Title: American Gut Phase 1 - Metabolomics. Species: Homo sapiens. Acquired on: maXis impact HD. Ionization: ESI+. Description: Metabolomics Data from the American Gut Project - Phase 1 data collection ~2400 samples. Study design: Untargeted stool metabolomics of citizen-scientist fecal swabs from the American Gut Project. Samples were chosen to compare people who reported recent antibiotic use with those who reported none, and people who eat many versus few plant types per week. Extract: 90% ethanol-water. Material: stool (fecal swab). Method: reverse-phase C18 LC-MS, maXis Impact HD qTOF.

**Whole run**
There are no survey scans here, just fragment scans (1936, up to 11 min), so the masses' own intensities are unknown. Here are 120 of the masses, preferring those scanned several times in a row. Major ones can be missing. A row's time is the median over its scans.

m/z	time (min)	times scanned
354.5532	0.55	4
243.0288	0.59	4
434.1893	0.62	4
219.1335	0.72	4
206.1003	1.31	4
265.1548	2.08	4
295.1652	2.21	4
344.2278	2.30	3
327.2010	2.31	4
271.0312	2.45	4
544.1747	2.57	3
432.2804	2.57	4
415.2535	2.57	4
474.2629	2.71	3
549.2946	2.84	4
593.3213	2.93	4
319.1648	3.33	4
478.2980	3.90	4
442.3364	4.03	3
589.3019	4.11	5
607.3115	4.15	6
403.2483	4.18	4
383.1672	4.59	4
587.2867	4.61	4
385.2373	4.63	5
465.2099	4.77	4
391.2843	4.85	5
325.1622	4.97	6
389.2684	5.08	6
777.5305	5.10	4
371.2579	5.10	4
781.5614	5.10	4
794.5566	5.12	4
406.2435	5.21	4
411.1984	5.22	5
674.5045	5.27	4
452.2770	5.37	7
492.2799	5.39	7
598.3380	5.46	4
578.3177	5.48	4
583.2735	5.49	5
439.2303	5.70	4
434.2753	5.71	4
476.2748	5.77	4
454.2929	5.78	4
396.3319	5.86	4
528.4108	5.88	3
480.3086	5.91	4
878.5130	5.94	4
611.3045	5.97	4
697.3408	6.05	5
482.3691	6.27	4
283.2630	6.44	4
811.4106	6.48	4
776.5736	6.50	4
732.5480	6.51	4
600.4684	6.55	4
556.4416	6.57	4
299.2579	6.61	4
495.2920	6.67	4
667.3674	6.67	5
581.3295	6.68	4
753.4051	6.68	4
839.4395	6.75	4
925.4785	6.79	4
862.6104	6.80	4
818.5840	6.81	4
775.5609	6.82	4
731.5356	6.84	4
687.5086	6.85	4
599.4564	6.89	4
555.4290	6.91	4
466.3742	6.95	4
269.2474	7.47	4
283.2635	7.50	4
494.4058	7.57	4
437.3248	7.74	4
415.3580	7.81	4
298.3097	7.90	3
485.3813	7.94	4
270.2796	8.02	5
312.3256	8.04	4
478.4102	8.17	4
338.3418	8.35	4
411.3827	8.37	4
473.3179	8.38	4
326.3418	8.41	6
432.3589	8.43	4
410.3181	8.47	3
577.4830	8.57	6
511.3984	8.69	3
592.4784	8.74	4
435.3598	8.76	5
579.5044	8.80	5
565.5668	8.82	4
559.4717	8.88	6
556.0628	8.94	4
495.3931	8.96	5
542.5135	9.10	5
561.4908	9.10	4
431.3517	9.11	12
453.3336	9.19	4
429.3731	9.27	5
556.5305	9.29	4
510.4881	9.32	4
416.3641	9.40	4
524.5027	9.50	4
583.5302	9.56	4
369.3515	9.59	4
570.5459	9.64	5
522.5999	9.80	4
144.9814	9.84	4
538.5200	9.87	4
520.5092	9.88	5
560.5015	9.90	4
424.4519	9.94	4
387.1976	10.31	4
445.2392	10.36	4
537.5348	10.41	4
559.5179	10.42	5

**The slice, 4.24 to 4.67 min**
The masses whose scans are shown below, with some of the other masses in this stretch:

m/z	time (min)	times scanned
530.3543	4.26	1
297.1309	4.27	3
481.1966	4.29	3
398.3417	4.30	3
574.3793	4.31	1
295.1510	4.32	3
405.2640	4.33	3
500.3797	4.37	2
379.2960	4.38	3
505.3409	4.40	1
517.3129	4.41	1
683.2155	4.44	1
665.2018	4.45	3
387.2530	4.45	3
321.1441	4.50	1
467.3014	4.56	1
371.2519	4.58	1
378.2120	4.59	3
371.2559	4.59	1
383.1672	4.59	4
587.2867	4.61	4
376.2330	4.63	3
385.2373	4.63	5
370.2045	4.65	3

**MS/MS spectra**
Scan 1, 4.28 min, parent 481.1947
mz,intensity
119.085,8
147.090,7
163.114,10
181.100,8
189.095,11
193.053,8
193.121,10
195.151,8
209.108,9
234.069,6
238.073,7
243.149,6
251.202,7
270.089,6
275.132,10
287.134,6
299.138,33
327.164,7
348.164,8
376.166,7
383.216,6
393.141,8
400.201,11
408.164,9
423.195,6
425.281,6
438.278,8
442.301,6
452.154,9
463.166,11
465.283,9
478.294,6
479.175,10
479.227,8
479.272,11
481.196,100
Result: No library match. Formula: undetermined. Losses from the precursor: H3PO4 to 383.216. Low-mass fragments fit 119.085 C9H11+.

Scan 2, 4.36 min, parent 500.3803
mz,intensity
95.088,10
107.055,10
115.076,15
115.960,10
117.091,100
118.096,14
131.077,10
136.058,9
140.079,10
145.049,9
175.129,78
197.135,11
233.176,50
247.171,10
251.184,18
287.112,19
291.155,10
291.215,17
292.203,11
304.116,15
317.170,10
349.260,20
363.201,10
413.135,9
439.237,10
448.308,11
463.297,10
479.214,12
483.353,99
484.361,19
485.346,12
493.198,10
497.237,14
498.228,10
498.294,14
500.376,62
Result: Tentatively PPG (8), CC(O)COC(C)COC(C)COC(C)COC(C)COC(C)COC(C)COC(C)CO (C24H50O9, [M+NH4]+).

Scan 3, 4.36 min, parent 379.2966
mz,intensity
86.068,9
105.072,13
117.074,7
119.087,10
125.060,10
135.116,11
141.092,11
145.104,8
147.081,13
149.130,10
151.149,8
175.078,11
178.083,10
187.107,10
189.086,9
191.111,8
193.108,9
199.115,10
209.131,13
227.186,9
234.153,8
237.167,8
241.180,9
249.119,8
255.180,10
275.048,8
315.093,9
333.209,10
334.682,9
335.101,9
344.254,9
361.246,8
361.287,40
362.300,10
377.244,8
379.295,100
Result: Best ion formula, uncertain: C22H39N2O3+. This scan alone may not settle the call.

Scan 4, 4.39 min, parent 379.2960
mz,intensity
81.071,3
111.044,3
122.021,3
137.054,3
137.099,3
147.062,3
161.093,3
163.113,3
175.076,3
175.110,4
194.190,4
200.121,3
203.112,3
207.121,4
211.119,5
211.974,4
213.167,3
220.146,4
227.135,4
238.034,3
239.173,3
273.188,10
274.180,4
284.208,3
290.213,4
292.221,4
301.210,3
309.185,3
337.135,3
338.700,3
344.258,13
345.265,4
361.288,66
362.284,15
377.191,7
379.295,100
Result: Best ion formula, uncertain: C22H39N2O3+.

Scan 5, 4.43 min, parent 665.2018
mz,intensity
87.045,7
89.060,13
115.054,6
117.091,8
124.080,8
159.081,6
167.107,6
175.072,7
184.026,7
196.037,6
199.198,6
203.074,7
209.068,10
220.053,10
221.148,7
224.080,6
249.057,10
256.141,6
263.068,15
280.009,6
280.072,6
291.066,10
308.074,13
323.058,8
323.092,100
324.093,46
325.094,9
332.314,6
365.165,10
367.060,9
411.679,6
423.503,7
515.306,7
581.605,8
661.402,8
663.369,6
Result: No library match. Formula: undetermined. Low-mass fragments fit 117.091 C6H13O2+, 115.054 C9H7+, 89.060 C4H9O2+.

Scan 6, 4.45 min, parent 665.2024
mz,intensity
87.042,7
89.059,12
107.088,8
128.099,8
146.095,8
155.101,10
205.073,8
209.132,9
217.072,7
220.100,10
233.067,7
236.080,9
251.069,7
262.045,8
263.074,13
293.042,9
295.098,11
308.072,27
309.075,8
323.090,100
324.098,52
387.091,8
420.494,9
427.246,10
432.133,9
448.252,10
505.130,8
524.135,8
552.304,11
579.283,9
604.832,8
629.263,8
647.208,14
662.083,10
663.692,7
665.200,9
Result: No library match. Candidate ion formulas, none certain: C26H37N2O18+ 0.09. Low-mass fragments fit 89.059 C4H9O2+.

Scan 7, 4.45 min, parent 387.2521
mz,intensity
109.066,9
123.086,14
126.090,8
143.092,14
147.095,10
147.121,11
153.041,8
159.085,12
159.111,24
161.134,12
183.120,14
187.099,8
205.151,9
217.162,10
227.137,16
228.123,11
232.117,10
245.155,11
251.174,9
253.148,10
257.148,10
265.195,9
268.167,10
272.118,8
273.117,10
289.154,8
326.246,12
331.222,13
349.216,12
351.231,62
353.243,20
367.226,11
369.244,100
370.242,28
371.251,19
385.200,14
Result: Best ion formula, uncertain: C24H35O4+. Some main peaks are unassigned, so the spectrum may be mixed.

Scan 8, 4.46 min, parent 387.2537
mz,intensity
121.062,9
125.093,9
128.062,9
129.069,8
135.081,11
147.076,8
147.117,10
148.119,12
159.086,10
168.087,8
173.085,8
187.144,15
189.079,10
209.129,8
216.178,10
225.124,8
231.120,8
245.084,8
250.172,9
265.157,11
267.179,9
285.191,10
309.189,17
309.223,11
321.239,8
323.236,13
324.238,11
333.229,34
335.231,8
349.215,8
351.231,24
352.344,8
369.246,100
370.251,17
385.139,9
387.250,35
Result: Best ion formula, uncertain: C24H35O4+.

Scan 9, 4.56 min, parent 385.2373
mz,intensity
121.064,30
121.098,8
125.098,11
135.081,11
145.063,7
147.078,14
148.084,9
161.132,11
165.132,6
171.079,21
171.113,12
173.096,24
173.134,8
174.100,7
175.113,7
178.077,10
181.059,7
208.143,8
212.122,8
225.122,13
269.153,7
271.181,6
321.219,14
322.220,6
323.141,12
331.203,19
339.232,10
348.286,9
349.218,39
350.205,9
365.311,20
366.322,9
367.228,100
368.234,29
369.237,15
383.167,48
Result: The ion is C24H33O4+.

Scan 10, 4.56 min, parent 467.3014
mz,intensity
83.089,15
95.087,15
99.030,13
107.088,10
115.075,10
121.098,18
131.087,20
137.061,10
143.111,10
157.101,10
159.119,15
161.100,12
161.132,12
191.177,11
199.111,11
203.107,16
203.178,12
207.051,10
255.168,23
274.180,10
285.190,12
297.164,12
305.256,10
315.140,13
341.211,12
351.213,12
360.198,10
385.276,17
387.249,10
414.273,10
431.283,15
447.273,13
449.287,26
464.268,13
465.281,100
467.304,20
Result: Best ion formula, uncertain: C26H43O7+.

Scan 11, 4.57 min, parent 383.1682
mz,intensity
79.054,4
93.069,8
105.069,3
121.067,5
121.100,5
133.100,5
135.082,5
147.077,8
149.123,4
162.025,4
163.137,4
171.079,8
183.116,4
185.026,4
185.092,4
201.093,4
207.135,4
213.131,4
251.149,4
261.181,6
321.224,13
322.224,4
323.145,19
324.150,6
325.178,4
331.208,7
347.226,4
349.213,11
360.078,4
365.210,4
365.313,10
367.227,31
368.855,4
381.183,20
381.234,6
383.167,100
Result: Best ion formula, uncertain: C17H28NaO8+. This scan alone may not settle the call.

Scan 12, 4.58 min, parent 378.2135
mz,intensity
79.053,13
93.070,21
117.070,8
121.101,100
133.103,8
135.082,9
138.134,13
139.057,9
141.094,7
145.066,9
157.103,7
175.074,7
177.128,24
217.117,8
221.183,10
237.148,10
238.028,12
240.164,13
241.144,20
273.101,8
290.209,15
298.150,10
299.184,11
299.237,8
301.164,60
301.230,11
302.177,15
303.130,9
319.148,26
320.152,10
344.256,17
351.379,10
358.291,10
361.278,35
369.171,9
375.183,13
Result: C17H32NO8+; most likely C17H28O8 as [M+NH4]+. No structure assigned. Class: Carboxylic acids and derivatives. This scan alone may not settle the call.
Possible structures for C17H28O8 [M+NH4]+ (probability): 13% [5-acetyloxy-3,3-bis(2-acetyloxyethyl)pentyl] acetate, CC(=O)OCCC(CCOC(C)=O)(CCOC(C)=O)CCOC(C)=O | 10% 4,6,8-triacetyloxynonan-2-yl acetate, CC(=O)OC(C)CC(CC(CC(C)OC(C)=O)OC(C)=O)OC(C)=O | 5% [(2R,3R,4R,5S)-3,4,5-triacetyloxynonan-2-yl] acetate, CCCCC(OC(C)=O)C(OC(C)=O)C(OC(C)=O)C(C)OC(C)=O | 72% other
Annotated peaks: 301.164 C15H25O6+ | 299.184 C16H27O5+ | 298.150 C11H24NO8+ | 241.144 C13H21O4+ | 237.148 C14H21O3+ | 177.128 C12H17O+ | 175.074 C11H11O2+ | 121.101 C9H13+ | 117.070 C9H9+ | 93.070 C7H9+ | 79.053 C6H7+

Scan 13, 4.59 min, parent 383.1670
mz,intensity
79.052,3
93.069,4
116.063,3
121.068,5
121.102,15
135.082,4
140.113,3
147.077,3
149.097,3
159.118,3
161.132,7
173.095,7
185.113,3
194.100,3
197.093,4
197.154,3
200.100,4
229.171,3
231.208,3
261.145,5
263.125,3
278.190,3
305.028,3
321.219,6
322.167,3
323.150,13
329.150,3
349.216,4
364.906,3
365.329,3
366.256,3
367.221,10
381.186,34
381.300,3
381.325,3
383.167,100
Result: Elutes with scan 12, and the two masses fit one molecule, C17H28O8, as [M+NH4]+ there and [M+Na]+ here. That would make the ion C17H28NaO8+.

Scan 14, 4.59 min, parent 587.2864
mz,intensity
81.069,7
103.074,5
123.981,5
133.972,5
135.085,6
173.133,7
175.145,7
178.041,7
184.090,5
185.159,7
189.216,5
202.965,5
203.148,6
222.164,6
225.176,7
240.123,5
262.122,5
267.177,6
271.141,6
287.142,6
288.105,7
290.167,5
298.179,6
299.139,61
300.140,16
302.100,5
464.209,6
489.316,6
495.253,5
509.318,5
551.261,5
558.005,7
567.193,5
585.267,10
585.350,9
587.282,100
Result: Best ion formula, uncertain: C33H39N4O6+. Class: Tetrapyrroles and derivatives.
Possible structures for C33H38N4O6 [M+H]+ (probability): 14% CC=C1C(=Cc2[nH]c(C=c3[nH]c(=CC4=NC(=O)C(CC)=C4C)c(C)c3CCC(=O)O)c(CCC(=O)O)c2C)N=C(O)C1C | 86% other
Annotated peaks: 587.282 C33H39N4O6+ precursor | 299.139 C17H19N2O3+ | 298.179 C19H24NO2+ | 288.105 C10H16N4O6+• | 287.142 C21H19O+ | 271.141 C11H19N4O4+ | 262.122 C18H16NO+ | 240.123 C12H18NO4+ | 133.972 C2NO6+ | 81.069 C6H9+

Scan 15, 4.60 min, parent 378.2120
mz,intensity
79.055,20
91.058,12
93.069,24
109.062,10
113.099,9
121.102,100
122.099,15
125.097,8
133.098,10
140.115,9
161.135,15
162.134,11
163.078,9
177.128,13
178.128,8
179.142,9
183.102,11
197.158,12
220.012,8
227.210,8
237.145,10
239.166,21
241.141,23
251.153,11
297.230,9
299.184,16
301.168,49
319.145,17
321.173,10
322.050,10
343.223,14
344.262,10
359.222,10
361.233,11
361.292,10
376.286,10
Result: The ion is C17H32NO8+. This scan alone may not settle the call.

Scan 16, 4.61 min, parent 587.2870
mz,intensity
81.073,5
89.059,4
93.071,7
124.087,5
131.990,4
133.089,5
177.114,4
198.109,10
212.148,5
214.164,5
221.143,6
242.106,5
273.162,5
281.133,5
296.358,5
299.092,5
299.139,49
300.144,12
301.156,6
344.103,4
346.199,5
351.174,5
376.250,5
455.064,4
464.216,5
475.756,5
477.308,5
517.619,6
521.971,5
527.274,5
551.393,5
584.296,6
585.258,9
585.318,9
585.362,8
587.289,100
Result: Best ion formula, uncertain: C33H39N4O6+.

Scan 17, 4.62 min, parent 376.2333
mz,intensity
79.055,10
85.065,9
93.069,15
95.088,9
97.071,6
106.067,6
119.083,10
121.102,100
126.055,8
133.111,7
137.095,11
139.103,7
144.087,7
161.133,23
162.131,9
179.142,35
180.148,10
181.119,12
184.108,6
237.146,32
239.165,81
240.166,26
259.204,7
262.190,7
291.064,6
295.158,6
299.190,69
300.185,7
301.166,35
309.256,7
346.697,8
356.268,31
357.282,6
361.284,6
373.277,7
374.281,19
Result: The ion is C18H34NO7+. This scan alone may not settle the call.

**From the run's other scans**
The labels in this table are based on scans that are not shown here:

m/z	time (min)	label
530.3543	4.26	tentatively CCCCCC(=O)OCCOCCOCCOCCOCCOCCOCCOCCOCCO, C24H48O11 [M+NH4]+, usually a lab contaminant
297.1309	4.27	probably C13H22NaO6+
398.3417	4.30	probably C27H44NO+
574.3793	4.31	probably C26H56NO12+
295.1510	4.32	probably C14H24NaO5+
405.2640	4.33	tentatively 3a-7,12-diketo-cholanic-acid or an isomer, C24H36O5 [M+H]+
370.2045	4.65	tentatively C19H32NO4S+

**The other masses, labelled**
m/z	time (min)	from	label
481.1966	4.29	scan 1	no label
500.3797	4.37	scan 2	tentatively PPG (8), C24H50O9 [M+NH4]+, usually a lab contaminant
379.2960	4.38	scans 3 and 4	tentatively C22H39N2O3+
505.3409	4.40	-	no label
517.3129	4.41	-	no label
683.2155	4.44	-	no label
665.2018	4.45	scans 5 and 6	no label
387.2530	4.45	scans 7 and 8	tentatively C24H35O4+ (the spectrum may be mixed)
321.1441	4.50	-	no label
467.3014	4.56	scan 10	tentatively C26H43O7+
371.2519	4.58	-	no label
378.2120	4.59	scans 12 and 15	probably C17H28O8 [M+NH4]+
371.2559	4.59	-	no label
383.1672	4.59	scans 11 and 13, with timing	probably [M+Na]+ of the molecule that gives 378.2120 (C17H28O8)
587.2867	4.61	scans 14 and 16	tentatively C33H39N4O6+
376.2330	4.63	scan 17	probably C18H34NO7+
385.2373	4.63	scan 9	probably C24H33O4+

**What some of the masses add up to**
- At 4.59 min, 2 masses probably come from one molecule, C17H28O8: 378.2120 [M+NH4]+ and 383.1672 [M+Na]+.